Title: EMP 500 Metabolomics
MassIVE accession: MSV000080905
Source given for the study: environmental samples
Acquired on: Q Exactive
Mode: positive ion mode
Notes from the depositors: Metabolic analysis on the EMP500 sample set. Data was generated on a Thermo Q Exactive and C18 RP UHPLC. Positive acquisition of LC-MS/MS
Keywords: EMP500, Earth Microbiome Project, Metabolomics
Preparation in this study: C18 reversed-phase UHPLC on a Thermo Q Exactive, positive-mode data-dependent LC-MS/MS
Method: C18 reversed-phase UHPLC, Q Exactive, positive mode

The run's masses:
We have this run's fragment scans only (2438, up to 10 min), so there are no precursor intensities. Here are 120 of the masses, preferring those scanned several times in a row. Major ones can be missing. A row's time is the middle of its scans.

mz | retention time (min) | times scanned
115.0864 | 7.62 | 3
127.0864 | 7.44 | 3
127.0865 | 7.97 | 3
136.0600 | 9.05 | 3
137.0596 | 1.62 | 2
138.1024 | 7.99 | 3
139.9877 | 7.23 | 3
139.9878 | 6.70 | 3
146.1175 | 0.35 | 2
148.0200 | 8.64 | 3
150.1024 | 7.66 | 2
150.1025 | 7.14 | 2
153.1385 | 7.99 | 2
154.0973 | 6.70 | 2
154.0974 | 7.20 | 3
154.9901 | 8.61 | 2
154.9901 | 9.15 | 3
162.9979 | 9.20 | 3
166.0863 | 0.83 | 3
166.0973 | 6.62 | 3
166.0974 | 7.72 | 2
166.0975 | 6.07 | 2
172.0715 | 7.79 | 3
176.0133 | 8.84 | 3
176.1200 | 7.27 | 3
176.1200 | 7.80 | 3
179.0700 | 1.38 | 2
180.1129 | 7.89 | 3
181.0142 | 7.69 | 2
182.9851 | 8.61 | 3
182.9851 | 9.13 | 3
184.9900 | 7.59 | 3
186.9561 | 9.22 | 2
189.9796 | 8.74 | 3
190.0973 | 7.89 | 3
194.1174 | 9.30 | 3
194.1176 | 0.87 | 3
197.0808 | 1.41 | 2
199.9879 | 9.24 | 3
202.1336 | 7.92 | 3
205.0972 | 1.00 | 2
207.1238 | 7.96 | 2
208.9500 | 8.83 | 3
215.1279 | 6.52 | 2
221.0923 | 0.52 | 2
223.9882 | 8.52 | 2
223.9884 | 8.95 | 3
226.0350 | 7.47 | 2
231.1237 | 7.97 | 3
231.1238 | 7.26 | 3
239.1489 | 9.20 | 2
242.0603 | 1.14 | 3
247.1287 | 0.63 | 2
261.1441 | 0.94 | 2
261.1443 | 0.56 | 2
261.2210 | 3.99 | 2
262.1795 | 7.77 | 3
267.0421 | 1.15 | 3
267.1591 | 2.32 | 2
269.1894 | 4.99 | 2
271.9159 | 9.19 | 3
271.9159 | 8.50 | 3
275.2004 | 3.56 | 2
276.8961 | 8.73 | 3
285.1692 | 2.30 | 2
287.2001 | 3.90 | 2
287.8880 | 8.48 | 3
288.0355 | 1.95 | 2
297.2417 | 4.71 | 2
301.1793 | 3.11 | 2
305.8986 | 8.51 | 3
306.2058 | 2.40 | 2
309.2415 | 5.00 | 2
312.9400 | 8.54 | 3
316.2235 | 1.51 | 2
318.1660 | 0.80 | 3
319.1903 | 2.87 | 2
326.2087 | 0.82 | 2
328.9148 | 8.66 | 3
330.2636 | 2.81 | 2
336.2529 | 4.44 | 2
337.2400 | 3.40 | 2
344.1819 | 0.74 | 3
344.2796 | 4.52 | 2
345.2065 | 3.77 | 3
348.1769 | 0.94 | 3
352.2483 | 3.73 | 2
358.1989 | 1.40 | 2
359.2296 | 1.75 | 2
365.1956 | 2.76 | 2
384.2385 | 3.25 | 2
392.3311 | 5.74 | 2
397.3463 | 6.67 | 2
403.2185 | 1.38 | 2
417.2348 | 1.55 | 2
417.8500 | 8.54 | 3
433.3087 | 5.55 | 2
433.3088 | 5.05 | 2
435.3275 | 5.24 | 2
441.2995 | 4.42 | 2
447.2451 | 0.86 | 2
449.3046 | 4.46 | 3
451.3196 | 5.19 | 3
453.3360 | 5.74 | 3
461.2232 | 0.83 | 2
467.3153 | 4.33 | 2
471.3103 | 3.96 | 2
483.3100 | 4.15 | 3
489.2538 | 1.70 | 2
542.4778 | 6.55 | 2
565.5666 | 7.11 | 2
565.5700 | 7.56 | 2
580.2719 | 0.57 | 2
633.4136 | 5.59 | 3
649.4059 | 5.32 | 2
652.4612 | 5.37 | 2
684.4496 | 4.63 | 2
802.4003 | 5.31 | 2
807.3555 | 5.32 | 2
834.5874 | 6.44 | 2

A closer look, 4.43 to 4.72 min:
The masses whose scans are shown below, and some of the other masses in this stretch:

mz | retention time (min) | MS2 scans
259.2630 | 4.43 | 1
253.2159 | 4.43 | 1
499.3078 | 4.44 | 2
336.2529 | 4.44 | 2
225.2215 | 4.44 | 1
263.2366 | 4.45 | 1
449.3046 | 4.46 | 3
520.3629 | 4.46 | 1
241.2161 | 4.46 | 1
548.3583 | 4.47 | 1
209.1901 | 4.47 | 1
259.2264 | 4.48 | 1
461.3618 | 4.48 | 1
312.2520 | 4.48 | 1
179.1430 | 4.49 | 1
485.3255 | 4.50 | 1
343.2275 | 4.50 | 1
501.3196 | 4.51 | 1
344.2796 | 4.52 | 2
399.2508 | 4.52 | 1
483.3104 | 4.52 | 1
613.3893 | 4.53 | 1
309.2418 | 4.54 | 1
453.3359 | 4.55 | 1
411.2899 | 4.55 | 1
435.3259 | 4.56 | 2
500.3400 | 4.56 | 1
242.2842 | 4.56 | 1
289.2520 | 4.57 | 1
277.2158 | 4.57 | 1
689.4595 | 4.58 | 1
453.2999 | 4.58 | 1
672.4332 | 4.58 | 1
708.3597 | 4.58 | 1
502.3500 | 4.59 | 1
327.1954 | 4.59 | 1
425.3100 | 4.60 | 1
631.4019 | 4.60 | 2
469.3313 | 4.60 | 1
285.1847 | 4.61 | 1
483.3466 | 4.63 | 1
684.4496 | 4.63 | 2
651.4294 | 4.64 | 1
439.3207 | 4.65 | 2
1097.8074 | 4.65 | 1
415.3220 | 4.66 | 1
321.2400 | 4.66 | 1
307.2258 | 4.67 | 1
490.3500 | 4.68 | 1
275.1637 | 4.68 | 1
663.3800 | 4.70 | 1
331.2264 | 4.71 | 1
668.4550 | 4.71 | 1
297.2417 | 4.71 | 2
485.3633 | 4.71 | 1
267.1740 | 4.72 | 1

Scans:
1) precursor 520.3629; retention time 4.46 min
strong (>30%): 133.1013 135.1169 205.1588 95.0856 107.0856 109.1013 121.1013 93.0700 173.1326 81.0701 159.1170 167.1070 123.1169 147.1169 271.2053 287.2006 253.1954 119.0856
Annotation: Ion C30H50NO6+, likely [M+NH4]+ of C30H46O6; structure open.
Assigned peaks: 81.0701 C6H9+; 93.0700 C7H9+; 95.0856 C7H11+; 107.0856 C8H11+; 109.1013 C8H13+; 119.0856 C9H11+; 123.1169 C9H15+; 167.1070 C10H15O2+; 173.1326 C13H17+; 205.1588 C14H21O+; 253.1954 C19H25+; 271.2053 C19H27O+; 287.2006 C19H27O2+

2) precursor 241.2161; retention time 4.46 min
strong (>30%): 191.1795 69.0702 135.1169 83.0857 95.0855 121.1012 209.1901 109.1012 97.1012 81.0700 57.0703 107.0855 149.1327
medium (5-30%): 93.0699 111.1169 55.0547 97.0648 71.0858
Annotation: Ion C15H29O2+, likely [M+H]+ of C15H28O2; structure open. Class: Fatty Acyls.
Assigned peaks: 55.0547 C4H7+; 57.0703 C4H9+; 69.0702 C5H9+; 71.0858 C5H11+; 81.0700 C6H9+; 83.0857 C6H11+; 93.0699 C7H9+; 95.0855 C7H11+; 97.0648 C6H9O+; 97.1012 C7H13+; 107.0855 C8H11+; 109.1012 C8H13+; 111.1169 C8H15+; 191.1795 C14H23+; 209.1901 C14H25O+ loss of CH4O

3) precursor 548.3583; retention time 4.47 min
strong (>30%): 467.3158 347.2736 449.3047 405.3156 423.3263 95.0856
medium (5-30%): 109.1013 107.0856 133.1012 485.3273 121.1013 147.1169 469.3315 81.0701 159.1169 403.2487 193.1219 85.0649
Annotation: Ion formula C31H50NO7+; adduct and structure open.
Assigned peaks: 81.0701 C6H9+; 85.0649 C5H9O+; 95.0856 C7H11+; 107.0856 C8H11+; 109.1013 C8H13+; 193.1219 C12H17O2+; 403.2487 C24H35O5+; 405.3156 C29H41O+; 423.3263 C29H43O2+; 449.3047 C30H41O3+; 467.3158 C30H43O4+; 469.3315 C30H45O4+ loss of CH5NO3; 485.3273 C30H45O5+ loss of CH5NO2

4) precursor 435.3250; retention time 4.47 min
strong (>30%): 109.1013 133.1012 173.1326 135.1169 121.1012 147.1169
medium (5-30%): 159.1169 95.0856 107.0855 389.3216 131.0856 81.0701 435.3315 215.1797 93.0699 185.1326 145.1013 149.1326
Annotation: Ion formula C30H43O2+; adduct and structure open.
Assigned peaks: 81.0701 C6H9+; 93.0699 C7H9+; 95.0856 C7H11+; 107.0855 C8H11+; 109.1013 C8H13+; 131.0856 C10H11+; 149.1326 C11H17+; 173.1326 C13H17+; 185.1326 C14H17+; 215.1797 C16H23+; 389.3216 C29H41+ loss of CH2O2

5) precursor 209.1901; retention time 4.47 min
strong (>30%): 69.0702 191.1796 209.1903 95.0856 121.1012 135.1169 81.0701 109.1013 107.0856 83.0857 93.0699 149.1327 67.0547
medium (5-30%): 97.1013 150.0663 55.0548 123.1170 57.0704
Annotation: Ion formula C14H25O+; adduct and structure open. Class: Fatty Acyls.
Assigned peaks: 55.0548 C4H7+; 57.0704 C4H9+; 67.0547 C5H7+; 69.0702 C5H9+; 81.0701 C6H9+; 83.0857 C6H11+; 93.0699 C7H9+; 95.0856 C7H11+; 97.1013 C7H13+; 107.0856 C8H11+; 109.1013 C8H13+; 123.1170 C9H15+ loss of C5H10O; 149.1327 C11H17+ loss of C3H8O; 191.1796 C14H23+ loss of H2O; 209.1903 C14H25O+ precursor

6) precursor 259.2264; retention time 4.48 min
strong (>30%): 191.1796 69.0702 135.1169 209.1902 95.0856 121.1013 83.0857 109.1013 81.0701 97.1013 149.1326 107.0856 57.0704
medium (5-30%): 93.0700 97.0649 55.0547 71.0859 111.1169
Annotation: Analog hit: Methyl 12-hydroxyoctadecanoate | CCCCCCC(O)CCCCCCCCCCC(=O)OC | [M+H]+ | delta -56.0626 | -C4H8. 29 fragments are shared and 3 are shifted. Formula C15H30O3, [M+H]+. Likely change: C4H8 fewer (shorter chain). The link is tentative.
Assigned peaks: 55.0547 C4H7+; 57.0704 C4H9+; 69.0702 C5H9+; 71.0859 C5H11+; 81.0701 C6H9+; 83.0857 C6H11+; 93.0700 C7H9+; 95.0856 C7H11+; 97.0649 C6H9O+; 97.1013 C7H13+; 107.0856 C8H11+; 109.1013 C8H13+; 111.1169 C8H15+; 191.1796 C14H23+; 209.1902 C14H25O+

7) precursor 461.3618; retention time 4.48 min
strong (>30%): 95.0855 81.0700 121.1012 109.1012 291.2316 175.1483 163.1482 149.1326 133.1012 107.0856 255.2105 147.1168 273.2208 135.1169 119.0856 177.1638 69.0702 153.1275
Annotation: Ion formula C29H49O4+; adduct and structure open.
Assigned peaks: 69.0702 C5H9+; 81.0700 C6H9+; 95.0855 C7H11+; 107.0856 C8H11+; 109.1012 C8H13+; 119.0856 C9H11+; 149.1326 C11H17+; 153.1275 C10H17O+; 163.1482 C12H19+; 175.1483 C13H19+; 177.1638 C13H21+; 255.2105 C19H27+; 273.2208 C19H29O+; 291.2316 C19H31O2+

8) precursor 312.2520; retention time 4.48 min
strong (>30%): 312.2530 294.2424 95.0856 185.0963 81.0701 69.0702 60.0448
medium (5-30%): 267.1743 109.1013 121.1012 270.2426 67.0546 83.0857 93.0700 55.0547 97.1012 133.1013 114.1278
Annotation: Ion formula C18H34NO3+; adduct and structure open.
Assigned peaks: 55.0547 C4H7+; 67.0546 C5H7+; 69.0702 C5H9+; 81.0701 C6H9+; 83.0857 C6H11+; 93.0700 C7H9+; 95.0856 C7H11+; 97.1012 C7H13+; 109.1013 C8H13+; 270.2426 C16H32NO2+ loss of C2H2O; 294.2424 C18H32NO2+ loss of H2O; 312.2530 C18H34NO3+ precursor

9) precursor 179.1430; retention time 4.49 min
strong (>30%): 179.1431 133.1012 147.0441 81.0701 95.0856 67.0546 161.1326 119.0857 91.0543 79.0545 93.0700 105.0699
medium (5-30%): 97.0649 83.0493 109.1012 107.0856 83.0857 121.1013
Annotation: Ion formula C12H19O+; adduct and structure open.
Assigned peaks: 67.0546 C5H7+; 79.0545 C6H7+; 81.0701 C6H9+ loss of C6H10O; 83.0493 C5H7O+ loss of C7H12; 83.0857 C6H11+ loss of C6H8O; 91.0543 C7H7+ loss of C5H12O; 93.0700 C7H9+ loss of C5H10O; 95.0856 C7H11+ loss of C5H8O; 97.0649 C6H9O+ loss of C6H10; 105.0699 C8H9+ loss of C4H10O; 107.0856 C8H11+ loss of C4H8O; 109.1012 C8H13+ loss of C4H6O; 119.0857 C9H11+ loss of C3H8O; 161.1326 C12H17+ loss of H2O; 179.1431 C12H19O+ precursor

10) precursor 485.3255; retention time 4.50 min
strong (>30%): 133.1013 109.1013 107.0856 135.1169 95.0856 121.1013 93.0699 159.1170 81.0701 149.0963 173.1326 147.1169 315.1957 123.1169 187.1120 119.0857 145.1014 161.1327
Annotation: Comes out with scan 1, and together they fit one molecule, C30H46O6, as [M+NH4]+ there and [M+H-H2O]+ here. The ion is then C30H45O5+.
Assigned peaks: 81.0701 C6H9+; 93.0699 C7H9+; 95.0856 C7H11+; 107.0856 C8H11+; 109.1013 C8H13+; 119.0857 C9H11+; 123.1169 C9H15+; 149.0963 C10H13O+; 161.1327 C12H17+; 173.1326 C13H17+; 187.1120 C13H15O+; 315.1957 C20H27O3+

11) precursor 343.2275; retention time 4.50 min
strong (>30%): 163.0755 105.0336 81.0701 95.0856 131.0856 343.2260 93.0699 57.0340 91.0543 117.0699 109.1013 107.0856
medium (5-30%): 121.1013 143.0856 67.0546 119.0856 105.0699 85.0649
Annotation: Ion formula C22H31O3+; adduct and structure open.
Assigned peaks: 57.0340 C3H5O+; 67.0546 C5H7+; 81.0701 C6H9+; 85.0649 C5H9O+; 91.0543 C7H7+; 93.0699 C7H9+; 95.0856 C7H11+; 105.0336 C7H5O+; 105.0699 C8H9+; 107.0856 C8H11+; 109.1013 C8H13+; 117.0699 C9H9+; 119.0856 C9H11+; 131.0856 C10H11+; 143.0856 C11H11+; 163.0755 C10H11O2+; 343.2260 C22H31O3+ precursor

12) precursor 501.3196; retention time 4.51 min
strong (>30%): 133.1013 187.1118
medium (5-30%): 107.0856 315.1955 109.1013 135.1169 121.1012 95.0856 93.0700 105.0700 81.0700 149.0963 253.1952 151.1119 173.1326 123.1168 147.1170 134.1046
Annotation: Ion formula C30H45O6+; adduct and structure open. Class: Prenol lipids.
Assigned peaks: 81.0700 C6H9+; 93.0700 C7H9+; 95.0856 C7H11+; 105.0700 C8H9+; 107.0856 C8H11+; 109.1013 C8H13+; 123.1168 C9H15+; 149.0963 C10H13O+; 151.1119 C10H15O+; 173.1326 C13H17+; 187.1118 C13H15O+; 253.1952 C19H25+; 315.1955 C20H27O3+

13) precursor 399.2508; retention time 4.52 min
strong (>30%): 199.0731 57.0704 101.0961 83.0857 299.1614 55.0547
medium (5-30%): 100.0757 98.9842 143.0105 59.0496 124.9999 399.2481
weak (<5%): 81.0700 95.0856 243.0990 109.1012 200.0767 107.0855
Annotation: [M+H]+ of C18H39O7P: Tri(butoxyethyl)phosphate, CCCCOCCOP(=O)(OCCOCCCC)OCCOCCCC. Class: Organic phosphoric acids and derivatives.
Assigned peaks: 55.0547 C4H7+; 57.0704 C4H9+ (piece *CCCC); 59.0496 C3H7O+; 81.0700 C6H9+; 83.0857 C6H11+; 98.9842 H4O4P+; 101.0961 C6H13O+ (piece *CCOCCCC); 124.9999 C2H6O4P+; 143.0105 C2H8O5P+; 199.0731 C6H16O5P+; 299.1614 C12H28O6P+ (piece *OP(=O)(OCCOCCCC)OCCOCCCC); 399.2481 C18H40O7P+ precursor
Candidates for C18H39O7P [M+H]+, with the chance of each: 0.96 Tri(butoxyethyl)phosphate, CCCCOCCOP(=O)(OCCOCCCC)OCCOCCCC; 0.04 not listed

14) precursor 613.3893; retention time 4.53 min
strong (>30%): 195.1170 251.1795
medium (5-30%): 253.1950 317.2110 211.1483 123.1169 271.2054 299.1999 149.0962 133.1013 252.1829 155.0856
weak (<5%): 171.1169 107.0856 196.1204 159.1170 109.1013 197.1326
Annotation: Low-mass fragments fit 155.0856 C12H11+, 149.0962 C10H13O+, 123.1169 C9H15+. Formula candidates: C40H53O5+, score 0.46.

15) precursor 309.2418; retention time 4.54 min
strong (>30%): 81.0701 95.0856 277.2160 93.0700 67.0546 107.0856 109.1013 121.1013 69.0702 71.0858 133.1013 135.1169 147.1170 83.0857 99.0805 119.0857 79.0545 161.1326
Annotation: Probably FA 18:3;O methyl ester, C19H32O3, as [M+H]+.
Assigned peaks: 67.0546 C5H7+; 69.0702 C5H9+; 71.0858 C5H11+; 79.0545 C6H7+; 81.0701 C6H9+; 83.0857 C6H11+; 93.0700 C7H9+; 95.0856 C7H11+; 99.0805 C6H11O+; 107.0856 C8H11+; 109.1013 C8H13+; 119.0857 C9H11+; 161.1326 C12H17+; 277.2160 C18H29O2+ loss of CH4O

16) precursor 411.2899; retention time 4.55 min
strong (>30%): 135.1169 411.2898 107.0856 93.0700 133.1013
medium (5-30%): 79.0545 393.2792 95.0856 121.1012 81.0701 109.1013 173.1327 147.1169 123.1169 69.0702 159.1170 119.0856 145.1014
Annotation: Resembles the [M+H-H2O]+ spectrum of enoxolone (CC1(C(=O)O)CCC2(C)CCC3(C)C(=CC(=O)C4C5(C)CCC(O)C(C)(C)C5CCC43C)C2C1, m/z 453.3363); the precursor differs by -C3H6. (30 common, 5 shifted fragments) Ion formula C27H39O3+. The link is tentative.
Assigned peaks: 69.0702 C5H9+; 79.0545 C6H7+; 81.0701 C6H9+; 93.0700 C7H9+; 95.0856 C7H11+; 107.0856 C8H11+; 109.1013 C8H13+; 119.0856 C9H11+; 123.1169 C9H15+; 173.1327 C13H17+; 393.2792 C27H37O2+ loss of H2O; 411.2898 C27H39O3+ precursor

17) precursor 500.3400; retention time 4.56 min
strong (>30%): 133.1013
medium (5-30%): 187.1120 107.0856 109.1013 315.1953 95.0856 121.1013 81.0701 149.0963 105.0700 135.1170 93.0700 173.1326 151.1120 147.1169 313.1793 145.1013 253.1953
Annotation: Low-mass fragments fit 173.1326 C13H17+, 151.1120 C10H15O+, 149.0963 C10H13O+, 109.1013 C8H13+, 107.0856 C8H11+, 105.0700 C8H9+, 95.0856 C7H11+, 93.0700 C7H9+, 81.0701 C6H9+.

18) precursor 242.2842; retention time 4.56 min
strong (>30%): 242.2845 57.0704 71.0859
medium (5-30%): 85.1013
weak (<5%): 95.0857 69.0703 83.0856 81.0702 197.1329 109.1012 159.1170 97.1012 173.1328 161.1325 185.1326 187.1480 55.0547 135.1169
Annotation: Ion formula C16H36N+; adduct and structure open. Class: Organonitrogen compounds.
Assigned peaks: 57.0704 C4H9+; 69.0703 C5H9+; 71.0859 C5H11+; 83.0856 C6H11+; 85.1013 C6H13+; 97.1012 C7H13+; 242.2845 C16H36N+ precursor

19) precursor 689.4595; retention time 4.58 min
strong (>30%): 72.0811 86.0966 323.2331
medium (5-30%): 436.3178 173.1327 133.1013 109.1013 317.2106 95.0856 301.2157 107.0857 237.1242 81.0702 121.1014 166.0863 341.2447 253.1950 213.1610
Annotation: Low-mass fragments fit 173.1327 C13H17+, 109.1013 C8H13+, 107.0857 C8H11+, 95.0856 C7H11+, 86.0966 C5H12N+, 81.0702 C6H9+, 72.0811 C4H10N+. Possible markers: 86.0966 (leucine or isoleucine immonium).

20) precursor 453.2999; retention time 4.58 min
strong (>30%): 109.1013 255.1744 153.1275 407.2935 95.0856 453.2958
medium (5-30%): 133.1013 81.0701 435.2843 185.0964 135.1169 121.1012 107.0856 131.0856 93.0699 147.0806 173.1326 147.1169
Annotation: Ion formula C29H41O4+; adduct and structure open.
Assigned peaks: 81.0701 C6H9+; 93.0699 C7H9+; 95.0856 C7H11+; 107.0856 C8H11+; 109.1013 C8H13+; 131.0856 C10H11+; 147.0806 C10H11O+; 153.1275 C10H17O+; 173.1326 C13H17+; 185.0964 C13H13O+; 255.1744 C18H23O+; 407.2935 C28H39O2+ loss of CH2O2; 453.2958 C29H41O4+ precursor

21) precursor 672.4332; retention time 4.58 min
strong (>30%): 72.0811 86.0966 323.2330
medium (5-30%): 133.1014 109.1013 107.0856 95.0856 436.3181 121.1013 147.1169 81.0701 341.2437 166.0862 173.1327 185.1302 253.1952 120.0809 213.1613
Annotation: Low-mass fragments fit 173.1327 C13H17+, 120.0809 C8H10N+, 109.1013 C8H13+, 107.0856 C8H11+, 95.0856 C7H11+, 86.0966 C5H12N+, 81.0701 C6H9+, 72.0811 C4H10N+. Possible markers: 86.0966 (leucine or isoleucine immonium).

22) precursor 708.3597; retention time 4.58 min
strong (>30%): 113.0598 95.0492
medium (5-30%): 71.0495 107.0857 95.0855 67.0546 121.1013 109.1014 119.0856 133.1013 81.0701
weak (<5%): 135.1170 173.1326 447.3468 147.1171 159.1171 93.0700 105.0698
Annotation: Low-mass fragments fit 119.0856 C9H11+, 109.1014 C8H13+, 107.0857 C8H11+, 95.0855 C7H11+, 81.0701 C6H9+, 71.0495 C4H7O+, 67.0546 C5H7+. Formula candidates: C36H54NO13+, score 0.32.

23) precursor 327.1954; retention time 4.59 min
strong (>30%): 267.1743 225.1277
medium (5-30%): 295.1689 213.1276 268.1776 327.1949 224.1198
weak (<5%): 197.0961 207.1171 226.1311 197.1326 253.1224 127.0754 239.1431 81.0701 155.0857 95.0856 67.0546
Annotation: Ion C21H27O3+, likely [M+H]+ of C21H26O3; structure open. Class: Prenol lipids.
Assigned peaks: 197.0961 C14H13O+; 213.1276 C15H17O+; 225.1277 C16H17O+; 267.1743 C19H23O+ loss of C2H4O2; 295.1689 C20H23O2+ loss of CH4O; 327.1949 C21H27O3+ precursor
Candidates, with the chance of each: 0.44 COC(=O)C1(C)CCCC2(C)C1=CC(=O)c1cc(C(C)C)ccc12 as [M+H]+; 0.16 COC(=O)C1(C)CCCC2(C)c3ccc(C(C)C)cc3C(=O)C(O)C12 as [M+H-H2O]+; 0.40 not listed

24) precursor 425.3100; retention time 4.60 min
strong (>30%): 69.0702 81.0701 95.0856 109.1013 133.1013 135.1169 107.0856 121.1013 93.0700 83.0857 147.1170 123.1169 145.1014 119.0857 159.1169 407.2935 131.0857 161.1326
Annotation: Ion formula probably C24H42NO5+. What was isolated is the M+1 isotope of that ion.

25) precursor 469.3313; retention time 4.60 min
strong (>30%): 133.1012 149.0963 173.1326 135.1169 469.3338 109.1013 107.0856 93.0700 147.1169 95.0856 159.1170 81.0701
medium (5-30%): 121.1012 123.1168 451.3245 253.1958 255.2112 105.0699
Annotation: Ion C30H45O4+, likely [M+H]+ of C30H44O4; structure open.
Assigned peaks: 81.0701 C6H9+; 93.0700 C7H9+; 95.0856 C7H11+; 105.0699 C8H9+; 107.0856 C8H11+; 109.1013 C8H13+; 123.1168 C9H15+; 149.0963 C10H13O+; 173.1326 C13H17+; 253.1958 C19H25+; 255.2112 C19H27+; 469.3338 C30H45O4+ precursor

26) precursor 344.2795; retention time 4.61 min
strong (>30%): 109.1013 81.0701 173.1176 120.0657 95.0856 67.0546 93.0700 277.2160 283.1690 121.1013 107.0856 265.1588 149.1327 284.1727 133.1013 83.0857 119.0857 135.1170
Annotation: Ion formula C19H38NO4+; adduct and structure open.
Assigned peaks: 67.0546 C5H7+; 81.0701 C6H9+; 83.0857 C6H11+; 93.0700 C7H9+; 95.0856 C7H11+; 107.0856 C8H11+; 109.1013 C8H13+; 119.0857 C9H11+; 149.1327 C11H17+; 173.1176 C9H17O3+; 277.2160 C18H29O2+

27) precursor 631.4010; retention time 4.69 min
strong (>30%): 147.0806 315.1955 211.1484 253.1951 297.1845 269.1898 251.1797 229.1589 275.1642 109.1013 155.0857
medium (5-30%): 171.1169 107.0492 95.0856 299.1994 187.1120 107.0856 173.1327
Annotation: Low-mass fragments fit 173.1327 C13H17+, 171.1169 C13H15+, 155.0857 C12H11+, 109.1013 C8H13+, 107.0856 C8H11+, 95.0856 C7H11+. Formula candidates: C40H55O6+, score 0.12; C33H59O11+, score 0.08.

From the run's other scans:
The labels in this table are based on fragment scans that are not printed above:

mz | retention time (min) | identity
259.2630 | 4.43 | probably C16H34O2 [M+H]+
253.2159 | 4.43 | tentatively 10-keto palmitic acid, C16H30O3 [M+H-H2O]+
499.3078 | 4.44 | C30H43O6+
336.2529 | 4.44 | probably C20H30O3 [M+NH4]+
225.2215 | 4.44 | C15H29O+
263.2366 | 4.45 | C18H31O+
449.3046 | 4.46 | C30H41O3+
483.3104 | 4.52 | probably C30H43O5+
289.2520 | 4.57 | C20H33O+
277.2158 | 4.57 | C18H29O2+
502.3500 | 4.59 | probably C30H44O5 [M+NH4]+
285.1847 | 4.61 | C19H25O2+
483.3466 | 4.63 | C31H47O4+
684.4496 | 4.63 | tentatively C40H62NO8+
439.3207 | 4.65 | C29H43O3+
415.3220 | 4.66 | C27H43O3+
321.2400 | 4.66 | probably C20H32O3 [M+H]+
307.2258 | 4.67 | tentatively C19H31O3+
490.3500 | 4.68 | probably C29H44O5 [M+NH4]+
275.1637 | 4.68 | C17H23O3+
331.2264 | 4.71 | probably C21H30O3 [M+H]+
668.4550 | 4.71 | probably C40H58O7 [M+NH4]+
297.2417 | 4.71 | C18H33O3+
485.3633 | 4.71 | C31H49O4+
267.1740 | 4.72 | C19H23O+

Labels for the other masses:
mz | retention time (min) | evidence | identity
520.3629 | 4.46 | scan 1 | probably C30H46O6 [M+NH4]+
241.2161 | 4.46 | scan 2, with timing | probably [M+H-H2O]+ of the molecule that gives 259.2264 (C15H30O3)
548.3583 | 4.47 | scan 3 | C31H50NO7+
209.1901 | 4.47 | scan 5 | C14H25O+
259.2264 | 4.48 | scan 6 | probably C15H30O3 [M+H]+
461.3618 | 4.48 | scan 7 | C29H49O4+
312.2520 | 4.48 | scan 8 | C18H34NO3+
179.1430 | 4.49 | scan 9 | C12H19O+
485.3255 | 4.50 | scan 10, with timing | probably [M+H-H2O]+ of the molecule that gives 520.3629 (C30H46O6)
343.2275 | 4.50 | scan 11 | C22H31O3+
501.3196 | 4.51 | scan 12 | C30H45O6+
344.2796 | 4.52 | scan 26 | C19H38NO4+
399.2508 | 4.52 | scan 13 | Tri(butoxyethyl)phosphate, C18H39O7P [M+H]+, usually a lab contaminant
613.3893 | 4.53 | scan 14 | no label
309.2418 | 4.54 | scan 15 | likely FA 18:3;O methyl ester, C19H32O3 [M+H]+
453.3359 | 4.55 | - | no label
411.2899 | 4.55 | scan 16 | C27H39O3+
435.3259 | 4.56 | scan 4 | C30H43O2+
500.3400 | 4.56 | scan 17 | no label
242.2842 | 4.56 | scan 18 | C16H36N+
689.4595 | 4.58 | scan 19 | no label
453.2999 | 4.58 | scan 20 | C29H41O4+
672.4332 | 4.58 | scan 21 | no label
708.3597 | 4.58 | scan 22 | no label
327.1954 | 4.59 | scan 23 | probably C21H26O3 [M+H]+
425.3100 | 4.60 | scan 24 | perhaps an isotope peak of C24H42NO5+
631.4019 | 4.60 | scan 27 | no label
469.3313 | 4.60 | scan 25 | probably C30H44O4 [M+H]+
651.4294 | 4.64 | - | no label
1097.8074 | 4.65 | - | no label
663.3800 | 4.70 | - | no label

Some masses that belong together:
- At 4.46 min, 2 masses probably come from one molecule, C30H46O6: 520.3629 [M+NH4]+ and 485.3255 [M+H-H2O]+.
- At 4.48 min, 2 masses probably come from one molecule, C15H30O3: 259.2264 [M+H]+ and 241.2161 [M+H-H2O]+.